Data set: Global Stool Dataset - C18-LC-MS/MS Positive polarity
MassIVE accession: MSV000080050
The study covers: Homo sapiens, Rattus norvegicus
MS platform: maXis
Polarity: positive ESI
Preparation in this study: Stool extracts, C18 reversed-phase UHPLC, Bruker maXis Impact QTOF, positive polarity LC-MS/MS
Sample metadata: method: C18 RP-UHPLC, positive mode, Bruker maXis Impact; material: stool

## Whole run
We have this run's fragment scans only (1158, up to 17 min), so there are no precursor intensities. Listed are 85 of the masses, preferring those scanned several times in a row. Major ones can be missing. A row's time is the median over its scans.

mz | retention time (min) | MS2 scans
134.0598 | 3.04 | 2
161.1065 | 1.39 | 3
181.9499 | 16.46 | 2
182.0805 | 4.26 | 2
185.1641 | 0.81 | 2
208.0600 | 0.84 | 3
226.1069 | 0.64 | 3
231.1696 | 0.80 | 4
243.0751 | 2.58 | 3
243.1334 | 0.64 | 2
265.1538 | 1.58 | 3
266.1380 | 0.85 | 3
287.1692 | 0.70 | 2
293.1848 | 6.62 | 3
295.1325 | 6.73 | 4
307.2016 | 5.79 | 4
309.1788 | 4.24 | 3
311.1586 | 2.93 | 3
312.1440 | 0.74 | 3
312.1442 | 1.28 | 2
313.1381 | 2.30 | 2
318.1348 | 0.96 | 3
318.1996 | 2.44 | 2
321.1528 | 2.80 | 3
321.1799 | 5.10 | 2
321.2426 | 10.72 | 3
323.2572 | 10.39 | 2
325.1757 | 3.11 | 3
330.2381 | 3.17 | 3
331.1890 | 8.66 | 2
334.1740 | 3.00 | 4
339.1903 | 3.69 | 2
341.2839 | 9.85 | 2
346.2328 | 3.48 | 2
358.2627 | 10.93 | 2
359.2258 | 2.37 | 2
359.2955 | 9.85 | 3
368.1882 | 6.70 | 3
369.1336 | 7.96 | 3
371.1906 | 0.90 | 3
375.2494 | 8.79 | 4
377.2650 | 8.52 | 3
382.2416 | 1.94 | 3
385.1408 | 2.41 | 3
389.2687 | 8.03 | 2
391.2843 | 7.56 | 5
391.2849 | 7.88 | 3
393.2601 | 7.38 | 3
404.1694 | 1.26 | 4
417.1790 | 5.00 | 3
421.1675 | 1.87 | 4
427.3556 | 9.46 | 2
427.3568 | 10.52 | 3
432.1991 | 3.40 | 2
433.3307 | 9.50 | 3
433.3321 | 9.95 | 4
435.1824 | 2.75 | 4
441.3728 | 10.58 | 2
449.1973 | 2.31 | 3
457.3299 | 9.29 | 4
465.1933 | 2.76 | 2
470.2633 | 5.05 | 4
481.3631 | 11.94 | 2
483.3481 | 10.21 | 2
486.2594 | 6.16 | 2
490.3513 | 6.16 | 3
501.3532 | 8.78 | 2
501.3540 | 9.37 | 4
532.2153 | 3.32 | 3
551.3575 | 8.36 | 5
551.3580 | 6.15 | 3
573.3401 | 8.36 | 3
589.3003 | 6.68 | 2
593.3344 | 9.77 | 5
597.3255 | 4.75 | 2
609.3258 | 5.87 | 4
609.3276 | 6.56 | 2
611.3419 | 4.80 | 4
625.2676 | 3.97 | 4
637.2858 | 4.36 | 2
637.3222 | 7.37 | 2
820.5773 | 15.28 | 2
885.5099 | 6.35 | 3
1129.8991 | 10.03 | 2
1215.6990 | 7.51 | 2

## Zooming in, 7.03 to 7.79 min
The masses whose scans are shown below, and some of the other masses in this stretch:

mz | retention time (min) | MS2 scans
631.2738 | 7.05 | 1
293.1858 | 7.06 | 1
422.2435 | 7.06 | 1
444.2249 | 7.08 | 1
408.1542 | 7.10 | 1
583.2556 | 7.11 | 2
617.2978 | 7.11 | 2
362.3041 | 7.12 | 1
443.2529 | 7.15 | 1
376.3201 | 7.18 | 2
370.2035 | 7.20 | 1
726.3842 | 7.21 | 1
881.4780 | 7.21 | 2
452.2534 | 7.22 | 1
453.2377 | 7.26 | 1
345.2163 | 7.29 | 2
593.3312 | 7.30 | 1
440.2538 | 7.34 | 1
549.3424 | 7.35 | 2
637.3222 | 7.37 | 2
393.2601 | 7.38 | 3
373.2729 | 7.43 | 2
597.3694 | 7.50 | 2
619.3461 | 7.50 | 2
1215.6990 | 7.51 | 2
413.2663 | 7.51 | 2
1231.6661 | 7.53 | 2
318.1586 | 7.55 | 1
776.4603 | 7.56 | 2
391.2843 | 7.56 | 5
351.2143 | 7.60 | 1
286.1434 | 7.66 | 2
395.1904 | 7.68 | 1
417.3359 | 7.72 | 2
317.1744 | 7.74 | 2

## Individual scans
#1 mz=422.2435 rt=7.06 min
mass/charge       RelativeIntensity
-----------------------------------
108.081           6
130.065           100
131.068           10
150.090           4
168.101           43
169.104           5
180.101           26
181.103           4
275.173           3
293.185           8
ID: Likely formula C25H31N3O3 ([M+H]+, ion C25H32N3O3+). (p = 0.90).
Peak formulas, by exact mass: m/z 108.081 C7H10N+; m/z 130.065 C9H8N+; m/z 168.101 C9H14NO2+; m/z 180.101 C10H14NO2+; m/z 293.185 C16H25N2O3+

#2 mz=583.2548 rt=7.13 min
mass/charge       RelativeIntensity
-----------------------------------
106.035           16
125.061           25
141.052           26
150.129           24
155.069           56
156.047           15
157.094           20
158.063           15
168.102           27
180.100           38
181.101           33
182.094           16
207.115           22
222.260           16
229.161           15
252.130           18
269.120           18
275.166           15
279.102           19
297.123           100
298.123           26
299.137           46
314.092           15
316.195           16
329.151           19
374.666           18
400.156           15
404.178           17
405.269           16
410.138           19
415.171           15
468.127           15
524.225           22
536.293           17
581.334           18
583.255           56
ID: Ion formula probably C33H35N4O6+. (p = 0.65).
Peak formulas, by exact mass: m/z 155.069 C8H11O3+; m/z 168.102 C9H14NO2+; m/z 181.101 C14H13+; m/z 182.094 C13H12N+; m/z 207.115 C16H15+; m/z 279.102 C18H15O3+; m/z 297.123 C17H17N2O3+; m/z 298.123 C21H16NO+; m/z 299.137 C17H19N2O3+; m/z 314.092 C19H12N3O2+; m/z 329.151 C23H21O2+; m/z 404.178 C20H26N3O6+; m/z 410.138 C26H20NO4+; m/z 583.255 C33H35N4O6+ (precursor)

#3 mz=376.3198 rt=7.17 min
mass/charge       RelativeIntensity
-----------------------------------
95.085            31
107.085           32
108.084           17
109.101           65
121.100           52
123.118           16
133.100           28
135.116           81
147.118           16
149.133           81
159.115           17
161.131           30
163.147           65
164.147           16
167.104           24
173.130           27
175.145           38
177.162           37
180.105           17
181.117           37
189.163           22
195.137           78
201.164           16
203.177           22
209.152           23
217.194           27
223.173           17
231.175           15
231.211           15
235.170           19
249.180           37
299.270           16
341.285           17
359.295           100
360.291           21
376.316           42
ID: Likely formula C24H41NO2 ([M+H]+, ion C24H42NO2+). (p = 0.84). Likely class: Steroids and steroid derivatives.
Peak formulas, by exact mass: m/z 95.085 C7H11+; m/z 107.085 C8H11+; m/z 109.101 C8H13+; m/z 121.100 C9H13+; m/z 123.118 C9H15+; m/z 133.100 C10H13+; m/z 135.116 C10H15+; m/z 149.133 C11H17+; m/z 159.115 C12H15+; m/z 161.131 C12H17+; m/z 163.147 C12H19+; m/z 177.162 C13H21+; m/z 189.163 C14H21+; m/z 195.137 C12H19O2+; m/z 201.164 C15H21+; m/z 203.177 C15H23+; m/z 209.152 C13H21O2+; m/z 217.194 C16H25+; m/z 231.211 C17H27+; m/z 235.170 C15H23O2+; m/z 299.270 C22H35+; m/z 341.285 C24H37O+; m/z 359.295 C24H39O2+; m/z 360.291 C23H38NO2+; m/z 376.316 C24H42NO2+ (precursor)
Candidates for C24H41NO2 [M+H]+, with the chance of each: 11% CC(CCC(=O)O)C1CCC2C3CCC4CC(N)CCC4(C)C3CCC12C (in silico); 4% CC(CCC(=O)O)C1C(N)CC2C3CCC4CCCCC4(C)C3CCC21C; 3% CC(C(N)CC(=O)O)C1CCC2C3CCC4CCCCC4(C)C3CCC12C; 3% CC(CCC(=O)ON)C1CCC2C3CCC4CCCCC4(C)C3CCC12C; 79% other

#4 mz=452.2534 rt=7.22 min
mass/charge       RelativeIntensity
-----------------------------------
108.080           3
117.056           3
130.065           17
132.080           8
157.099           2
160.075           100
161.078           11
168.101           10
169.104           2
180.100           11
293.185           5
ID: Ion formula probably C26H34N3O4+. (p = 0.81).
Peak formulas, by exact mass: m/z 130.065 C9H8N+; m/z 132.080 C9H10N+; m/z 160.075 C10H10NO+; m/z 168.101 C9H14NO2+; m/z 180.100 C10H14NO2+; m/z 293.185 C16H25N2O3+

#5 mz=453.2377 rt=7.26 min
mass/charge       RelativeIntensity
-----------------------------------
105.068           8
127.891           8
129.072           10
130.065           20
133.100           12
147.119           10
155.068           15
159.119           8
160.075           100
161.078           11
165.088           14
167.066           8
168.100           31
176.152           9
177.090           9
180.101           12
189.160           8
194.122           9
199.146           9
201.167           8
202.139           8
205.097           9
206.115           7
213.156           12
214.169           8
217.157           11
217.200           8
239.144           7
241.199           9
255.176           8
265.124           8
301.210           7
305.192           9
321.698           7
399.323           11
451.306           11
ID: Small ions: 133.100 C10H13+, 130.065 C9H8N+.

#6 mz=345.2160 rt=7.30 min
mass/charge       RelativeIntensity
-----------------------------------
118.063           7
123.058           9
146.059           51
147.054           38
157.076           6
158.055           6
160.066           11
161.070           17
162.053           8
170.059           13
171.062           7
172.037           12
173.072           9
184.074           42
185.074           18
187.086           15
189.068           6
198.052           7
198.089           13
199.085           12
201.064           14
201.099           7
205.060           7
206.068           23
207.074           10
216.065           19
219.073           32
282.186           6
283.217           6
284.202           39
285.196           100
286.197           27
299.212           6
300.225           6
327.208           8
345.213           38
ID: Ion C20H29N2O3+; neutral C20H28N2O3, RDBE 8; structure open.
Peak formulas, by exact mass: m/z 146.059 C9H8NO+; m/z 147.054 C8H7N2O+; m/z 157.076 C10H9N2+; m/z 161.070 C9H9N2O+; m/z 162.053 C9H8NO2+; m/z 170.059 C11H8NO+; m/z 172.037 C10H6NO2+; m/z 187.086 C11H11N2O+; m/z 189.068 C15H9+; m/z 198.089 C13H12NO+; m/z 199.085 C12H11N2O+; m/z 201.064 C11H9N2O2+; m/z 205.060 C10H9N2O3+; m/z 216.065 C12H10NO3+; m/z 282.186 C19H24NO+; m/z 283.217 C19H27N2+; m/z 284.202 C19H26NO+; m/z 285.196 C18H25N2O+; m/z 299.212 C19H27N2O+; m/z 345.213 C20H29N2O3+ (precursor)

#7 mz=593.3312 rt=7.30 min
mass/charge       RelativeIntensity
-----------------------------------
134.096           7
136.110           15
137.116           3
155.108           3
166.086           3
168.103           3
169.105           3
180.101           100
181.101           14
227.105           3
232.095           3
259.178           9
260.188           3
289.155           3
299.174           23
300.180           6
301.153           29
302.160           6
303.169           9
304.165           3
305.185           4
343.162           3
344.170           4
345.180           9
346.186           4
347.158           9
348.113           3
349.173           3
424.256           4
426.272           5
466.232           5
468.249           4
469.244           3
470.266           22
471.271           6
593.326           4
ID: Likely formula C33H44N4O6 ([M+H]+, ion C33H45N4O6+). (p = 0.94). Likely class: Tetrapyrroles and derivatives.
Peak formulas, by exact mass: m/z 134.096 C9H12N+; m/z 136.110 C9H14N+; m/z 180.101 C10H14NO2+; m/z 299.174 C18H23N2O2+; m/z 301.153 C17H21N2O3+; m/z 302.160 C14H24NO6+; m/z 303.169 C17H23N2O3+; m/z 345.180 C19H25N2O4+; m/z 347.158 C18H23N2O5+; m/z 424.256 C25H34N3O3+; m/z 426.272 C25H36N3O3+; m/z 593.326 C33H45N4O6+ (precursor)
Candidates for C33H44N4O6 [M+H]+, with the chance of each: 52% Urobilinogen, CCC1=C(C)C(Cc2[nH]c(Cc3[nH]c(CC4NC(=O)C(C)=C4CC)c(C)c3CCC(=O)O)c(CCC(=O)O)c2C)NC1=O; 48% other

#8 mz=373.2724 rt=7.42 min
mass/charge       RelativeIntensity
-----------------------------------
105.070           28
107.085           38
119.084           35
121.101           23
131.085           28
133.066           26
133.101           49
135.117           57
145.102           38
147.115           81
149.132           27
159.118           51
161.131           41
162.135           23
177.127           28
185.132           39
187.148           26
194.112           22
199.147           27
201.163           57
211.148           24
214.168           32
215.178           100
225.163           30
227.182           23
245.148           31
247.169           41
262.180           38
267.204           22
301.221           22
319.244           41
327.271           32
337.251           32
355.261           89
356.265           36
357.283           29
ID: Composition C24H37O3+; not identified further. (p = 1.00). Likely class: Steroids and steroid derivatives.
Peak formulas, by exact mass: m/z 105.070 C8H9+; m/z 107.085 C8H11+; m/z 119.084 C9H11+; m/z 121.101 C9H13+; m/z 131.085 C10H11+; m/z 133.101 C10H13+; m/z 135.117 C10H15+; m/z 149.132 C11H17+; m/z 161.131 C12H17+; m/z 177.127 C12H17O+; m/z 185.132 C14H17+; m/z 187.148 C14H19+; m/z 199.147 C15H19+; m/z 201.163 C15H21+; m/z 211.148 C16H19+; m/z 215.178 C16H23+; m/z 225.163 C17H21+; m/z 247.169 C16H23O2+; m/z 337.251 C24H33O+; m/z 355.261 C24H35O2+
Candidates, with the chance of each: 20% 12-Ketolithocholic acid, CC(CCC(=O)O)C1CCC2C3CCC4CC(O)CCC4(C)C3CC(=O)C12C as [M+H-H2O]+; 12% cholic acid, CC(CCC(=O)O)C1CCC2C3C(O)CC4CC(O)CCC4(C)C3CC(O)C12C as [M+H-2H2O]+; 7% 7alpha-hydroxy-3-oxo-5beta-cholan-24-oate, CC(CCC(=O)O)C1CCC2C3C(O)CC4CC(=O)CCC4(C)C3CCC12C as [M+H-H2O]+; 3% CC(CC(=O)O)C1CCC2C3CCC4CC(OC=O)CCC4(C)C3CCC12C as [M+H-H2O]+ (in silico); 58% other

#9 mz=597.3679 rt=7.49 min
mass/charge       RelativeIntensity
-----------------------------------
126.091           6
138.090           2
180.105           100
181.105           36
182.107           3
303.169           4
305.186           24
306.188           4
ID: Composition C33H49N4O6+; not identified further.

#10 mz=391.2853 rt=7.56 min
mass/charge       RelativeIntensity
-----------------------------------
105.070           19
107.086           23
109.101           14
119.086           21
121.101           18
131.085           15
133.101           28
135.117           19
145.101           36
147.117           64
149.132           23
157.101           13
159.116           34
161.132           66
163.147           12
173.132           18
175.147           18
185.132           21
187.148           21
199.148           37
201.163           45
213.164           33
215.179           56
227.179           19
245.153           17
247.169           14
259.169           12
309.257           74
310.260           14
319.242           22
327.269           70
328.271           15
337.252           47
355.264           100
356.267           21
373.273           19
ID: [M+H]+ of 12-Ketolithocholic acid (C24H38O4); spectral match. CC(CCC(=O)O)C1CCC2C3CCC4CC(O)CCC4(C)C3CC(=O)C12C. Belongs to Lipids and lipid-like molecules > Steroids and steroid derivatives.
Peak formulas, by exact mass: m/z 105.070 C8H9+; m/z 107.086 C8H11+; m/z 109.101 C8H13+; m/z 119.086 C9H11+; m/z 121.101 C9H13+; m/z 131.085 C10H11+; m/z 133.101 C10H13+; m/z 135.117 C10H15+; m/z 145.101 C11H13+; m/z 147.117 C11H15+; m/z 149.132 C11H17+; m/z 157.101 C12H13+; m/z 159.116 C12H15+; m/z 161.132 C12H17+; m/z 163.147 C12H19+; m/z 173.132 C13H17+; m/z 175.147 C13H19+; m/z 185.132 C14H17+; m/z 187.148 C14H19+; m/z 199.148 C15H19+; m/z 201.163 C15H21+; m/z 213.164 C16H21+; m/z 215.179 C16H23+; m/z 227.179 C17H23+; m/z 245.153 C16H21O2+; m/z 247.169 C16H23O2+; m/z 259.169 C17H23O2+; m/z 309.257 C23H33+; m/z 319.242 C24H31+; m/z 327.269 C23H35O+; m/z 337.252 C24H33O+; m/z 355.264 C24H35O2+; m/z 373.273 C24H37O3+

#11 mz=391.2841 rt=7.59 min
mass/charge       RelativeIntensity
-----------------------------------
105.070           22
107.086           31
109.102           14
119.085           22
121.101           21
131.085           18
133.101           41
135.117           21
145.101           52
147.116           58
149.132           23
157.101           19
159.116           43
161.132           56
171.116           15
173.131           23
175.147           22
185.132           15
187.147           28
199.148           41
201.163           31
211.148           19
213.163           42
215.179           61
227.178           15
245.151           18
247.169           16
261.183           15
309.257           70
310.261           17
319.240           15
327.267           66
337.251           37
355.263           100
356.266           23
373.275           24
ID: Putatively 12-Ketolithocholic acid (C24H38O4, [M+H]+): CC(CCC(=O)O)C1CCC2C3CCC4CC(O)CCC4(C)C3CC(=O)C12C.
Peak formulas, by exact mass: m/z 105.070 C8H9+; m/z 107.086 C8H11+; m/z 109.102 C8H13+; m/z 119.085 C9H11+; m/z 121.101 C9H13+; m/z 131.085 C10H11+; m/z 133.101 C10H13+; m/z 135.117 C10H15+; m/z 145.101 C11H13+; m/z 147.116 C11H15+; m/z 149.132 C11H17+; m/z 157.101 C12H13+; m/z 159.116 C12H15+; m/z 161.132 C12H17+; m/z 171.116 C13H15+; m/z 173.131 C13H17+; m/z 175.147 C13H19+; m/z 185.132 C14H17+; m/z 187.147 C14H19+; m/z 199.148 C15H19+; m/z 201.163 C15H21+; m/z 211.148 C16H19+; m/z 213.163 C16H21+; m/z 215.179 C16H23+; m/z 227.178 C17H23+; m/z 245.151 C16H21O2+; m/z 247.169 C16H23O2+; m/z 261.183 C17H25O2+; m/z 309.257 C23H33+; m/z 319.240 C24H31+; m/z 327.267 C23H35O+; m/z 337.251 C24H33O+; m/z 355.263 C24H35O2+; m/z 373.275 C24H37O3+

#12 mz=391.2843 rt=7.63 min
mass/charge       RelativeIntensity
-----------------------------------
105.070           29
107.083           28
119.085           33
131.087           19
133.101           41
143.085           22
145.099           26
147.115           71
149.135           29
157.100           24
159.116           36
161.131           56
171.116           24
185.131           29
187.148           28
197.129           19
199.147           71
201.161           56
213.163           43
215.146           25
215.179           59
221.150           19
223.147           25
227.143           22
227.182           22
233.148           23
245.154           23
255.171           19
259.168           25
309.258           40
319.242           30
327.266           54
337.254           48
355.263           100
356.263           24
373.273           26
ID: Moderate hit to 12-Ketolithocholic acid, C1C(=O)C2(C)C(C(C)CCC(=O)O)CCC2C2CCC3CC(O)CCC3(C)C12; C24H38O4 as [M+H]+. The formula is firmer than the structure. Class: Steroids and steroid derivatives.
Peak formulas, by exact mass: m/z 105.070 C8H9+; m/z 119.085 C9H11+; m/z 133.101 C10H13+; m/z 145.099 C11H13+; m/z 147.115 C11H15+; m/z 157.100 C12H13+; m/z 159.116 C12H15+; m/z 161.131 C12H17+; m/z 171.116 C13H15+; m/z 185.131 C14H17+; m/z 187.148 C14H19+; m/z 199.147 C15H19+; m/z 213.163 C16H21+; m/z 215.179 C16H23+; m/z 245.154 C16H21O2+; m/z 259.168 C17H23O2+; m/z 309.258 C23H33+; m/z 319.242 C24H31+; m/z 327.266 C23H35O+; m/z 355.263 C24H35O2+; m/z 373.273 C24H37O3+

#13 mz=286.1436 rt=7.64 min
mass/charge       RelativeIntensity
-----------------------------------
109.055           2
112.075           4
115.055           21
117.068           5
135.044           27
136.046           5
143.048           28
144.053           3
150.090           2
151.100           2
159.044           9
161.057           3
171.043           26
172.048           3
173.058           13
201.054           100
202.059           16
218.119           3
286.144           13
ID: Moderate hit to Piperine, O=C(C=CC=Cc1ccc2c(c1)OCO2)N1CCCCC1; C17H19NO3 as [M+H]+. The formula is firmer than the structure.
Peak formulas, by exact mass: m/z 112.075 C6H10NO+; m/z 115.055 C9H7+; m/z 117.068 C9H9+; m/z 135.044 C8H7O2+; m/z 143.048 C10H7O+; m/z 150.090 C9H12NO+; m/z 159.044 C10H7O2+; m/z 171.043 C11H7O2+; m/z 173.058 C11H9O2+; m/z 201.054 C12H9O3+; m/z 286.144 C17H20NO3+ (precursor)

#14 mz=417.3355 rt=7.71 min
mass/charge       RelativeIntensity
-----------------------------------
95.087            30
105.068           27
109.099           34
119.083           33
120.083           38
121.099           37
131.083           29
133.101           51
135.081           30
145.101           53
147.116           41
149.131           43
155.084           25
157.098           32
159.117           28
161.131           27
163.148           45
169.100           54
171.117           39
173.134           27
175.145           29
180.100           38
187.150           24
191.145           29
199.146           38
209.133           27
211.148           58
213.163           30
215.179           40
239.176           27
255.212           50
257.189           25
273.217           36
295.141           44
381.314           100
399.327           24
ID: Precursor ion composition C27H45O3+; no structure assigned.
Peak formulas, by exact mass: m/z 105.068 C8H9+; m/z 121.099 C9H13+; m/z 133.101 C10H13+; m/z 135.081 C9H11O+; m/z 145.101 C11H13+; m/z 147.116 C11H15+; m/z 149.131 C11H17+; m/z 155.084 C12H11+; m/z 159.117 C12H15+; m/z 161.131 C12H17+; m/z 163.148 C12H19+; m/z 169.100 C13H13+; m/z 171.117 C13H15+; m/z 199.146 C15H19+; m/z 211.148 C16H19+; m/z 213.163 C16H21+; m/z 215.179 C16H23+; m/z 257.189 C18H25O+; m/z 381.314 C27H41O+; m/z 399.327 C27H43O2+

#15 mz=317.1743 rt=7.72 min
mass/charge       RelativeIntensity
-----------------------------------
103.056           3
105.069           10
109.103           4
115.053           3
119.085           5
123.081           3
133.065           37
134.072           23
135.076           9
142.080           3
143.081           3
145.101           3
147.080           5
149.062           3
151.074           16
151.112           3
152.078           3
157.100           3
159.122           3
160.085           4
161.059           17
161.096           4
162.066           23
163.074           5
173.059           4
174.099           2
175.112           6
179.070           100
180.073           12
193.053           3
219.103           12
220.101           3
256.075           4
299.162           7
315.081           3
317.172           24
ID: Likely formula C19H24O4 ([M+H]+, ion C19H25O4+). (p = 0.72).
Peak formulas, by exact mass: m/z 105.069 C8H9+; m/z 119.085 C9H11+; m/z 133.065 C9H9O+; m/z 147.080 C10H11O+; m/z 151.074 C9H11O2+; m/z 161.059 C10H9O2+; m/z 163.074 C10H11O2+; m/z 175.112 C12H15O+; m/z 179.070 C10H11O3+; m/z 299.162 C19H23O3+; m/z 317.172 C19H25O4+ (precursor)

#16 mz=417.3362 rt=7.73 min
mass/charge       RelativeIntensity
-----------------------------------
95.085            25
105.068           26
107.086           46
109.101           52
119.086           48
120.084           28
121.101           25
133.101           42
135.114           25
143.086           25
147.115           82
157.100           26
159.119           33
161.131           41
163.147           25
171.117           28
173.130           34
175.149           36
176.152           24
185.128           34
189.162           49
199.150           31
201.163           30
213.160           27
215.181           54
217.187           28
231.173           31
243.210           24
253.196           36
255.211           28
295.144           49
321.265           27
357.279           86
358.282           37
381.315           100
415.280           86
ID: Composition C27H45O3+; not identified further. (p = 1.00). Likely class: Steroids and steroid derivatives.
Peak formulas, by exact mass: m/z 95.085 C7H11+; m/z 105.068 C8H9+; m/z 107.086 C8H11+; m/z 109.101 C8H13+; m/z 121.101 C9H13+; m/z 133.101 C10H13+; m/z 143.086 C11H11+; m/z 157.100 C12H13+; m/z 161.131 C12H17+; m/z 163.147 C12H19+; m/z 171.117 C13H15+; m/z 189.162 C14H21+; m/z 201.163 C15H21+; m/z 231.173 C16H23O+; m/z 243.210 C18H27+; m/z 255.211 C19H27+; m/z 357.279 C24H37O2+; m/z 381.315 C27H41O+
Candidates for C27H44O3 [M+H]+, with the chance of each: 25% Calcitriol, C=C1C(=CC=C2CCCC3(C)C2CCC3C(C)CCCC(C)(C)O)CC(O)CC1O; 75% other

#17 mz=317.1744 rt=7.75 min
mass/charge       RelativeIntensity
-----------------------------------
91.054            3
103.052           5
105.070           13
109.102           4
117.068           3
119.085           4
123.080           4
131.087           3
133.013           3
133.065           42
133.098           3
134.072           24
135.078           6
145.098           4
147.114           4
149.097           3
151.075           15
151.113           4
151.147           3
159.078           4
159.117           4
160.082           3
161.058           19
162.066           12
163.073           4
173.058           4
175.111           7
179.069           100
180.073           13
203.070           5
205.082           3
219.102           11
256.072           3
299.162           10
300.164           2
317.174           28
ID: Likely formula C19H24O4 ([M+H]+, ion C19H25O4+). (p = 0.71).
Peak formulas, by exact mass: m/z 105.070 C8H9+; m/z 119.085 C9H11+; m/z 133.065 C9H9O+; m/z 151.075 C9H11O2+; m/z 161.058 C10H9O2+; m/z 163.073 C10H11O2+; m/z 173.058 C11H9O2+; m/z 175.111 C12H15O+; m/z 179.069 C10H11O3+; m/z 203.070 C12H11O3+; m/z 219.102 C13H15O3+; m/z 299.162 C19H23O3+; m/z 317.174 C19H25O4+ (precursor)

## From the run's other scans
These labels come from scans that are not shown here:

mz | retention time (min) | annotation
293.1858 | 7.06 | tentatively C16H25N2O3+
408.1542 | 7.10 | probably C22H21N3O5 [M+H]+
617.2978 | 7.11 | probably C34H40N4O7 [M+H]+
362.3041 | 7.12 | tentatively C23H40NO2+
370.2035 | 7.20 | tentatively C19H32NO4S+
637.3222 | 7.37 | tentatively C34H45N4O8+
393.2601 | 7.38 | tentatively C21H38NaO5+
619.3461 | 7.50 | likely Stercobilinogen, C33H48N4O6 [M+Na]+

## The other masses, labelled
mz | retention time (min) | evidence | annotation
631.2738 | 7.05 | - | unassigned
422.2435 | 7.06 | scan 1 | probably C25H31N3O3 [M+H]+
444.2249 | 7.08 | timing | probably [M+Na]+ of the molecule that gives 422.2435 (C25H31N3O3)
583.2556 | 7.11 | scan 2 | tentatively C33H35N4O6+
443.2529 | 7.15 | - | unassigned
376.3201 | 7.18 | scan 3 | probably C24H41NO2 [M+H]+
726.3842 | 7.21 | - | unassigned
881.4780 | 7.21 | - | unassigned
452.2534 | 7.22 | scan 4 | tentatively C26H34N3O4+
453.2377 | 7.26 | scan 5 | unassigned
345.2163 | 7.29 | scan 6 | C20H29N2O3+
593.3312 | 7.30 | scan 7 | probably C33H44N4O6 [M+H]+
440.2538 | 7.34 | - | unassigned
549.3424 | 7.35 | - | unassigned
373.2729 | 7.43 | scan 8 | C24H37O3+
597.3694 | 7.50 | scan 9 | probably C33H49N4O6+
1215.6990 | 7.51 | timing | probably [2M+Na]+ of the molecule that gives 619.3461 (likely Stercobilinogen)
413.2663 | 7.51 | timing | probably [M+Na]+ of the molecule that gives 391.2843 (putatively 12-Ketolithocholic acid)
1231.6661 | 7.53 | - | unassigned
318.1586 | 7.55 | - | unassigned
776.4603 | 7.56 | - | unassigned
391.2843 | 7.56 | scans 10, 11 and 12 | putatively 12-Ketolithocholic acid, C24H38O4 [M+H]+
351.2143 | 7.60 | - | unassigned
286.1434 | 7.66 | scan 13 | tentatively Piperine or an isomer, C17H19NO3 [M+H]+
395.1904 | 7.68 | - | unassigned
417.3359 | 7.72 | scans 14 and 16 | C27H45O3+
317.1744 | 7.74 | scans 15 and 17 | probably C19H24O4 [M+H]+

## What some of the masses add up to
- At 7.06 min, 2 masses probably come from one molecule, C25H31N3O3: 422.2435 [M+H]+ and 444.2249 [M+Na]+.
- At 7.50 min, 2 masses probably come from one molecule, likely Stercobilinogen (C33H48N4O6): 619.3461 [M+Na]+ and 1215.6990 [2M+Na]+.
- At 7.56 min, 2 masses probably come from one molecule, putatively 12-Ketolithocholic acid (C24H38O4): 391.2843 [M+H]+ and 413.2663 [M+Na]+.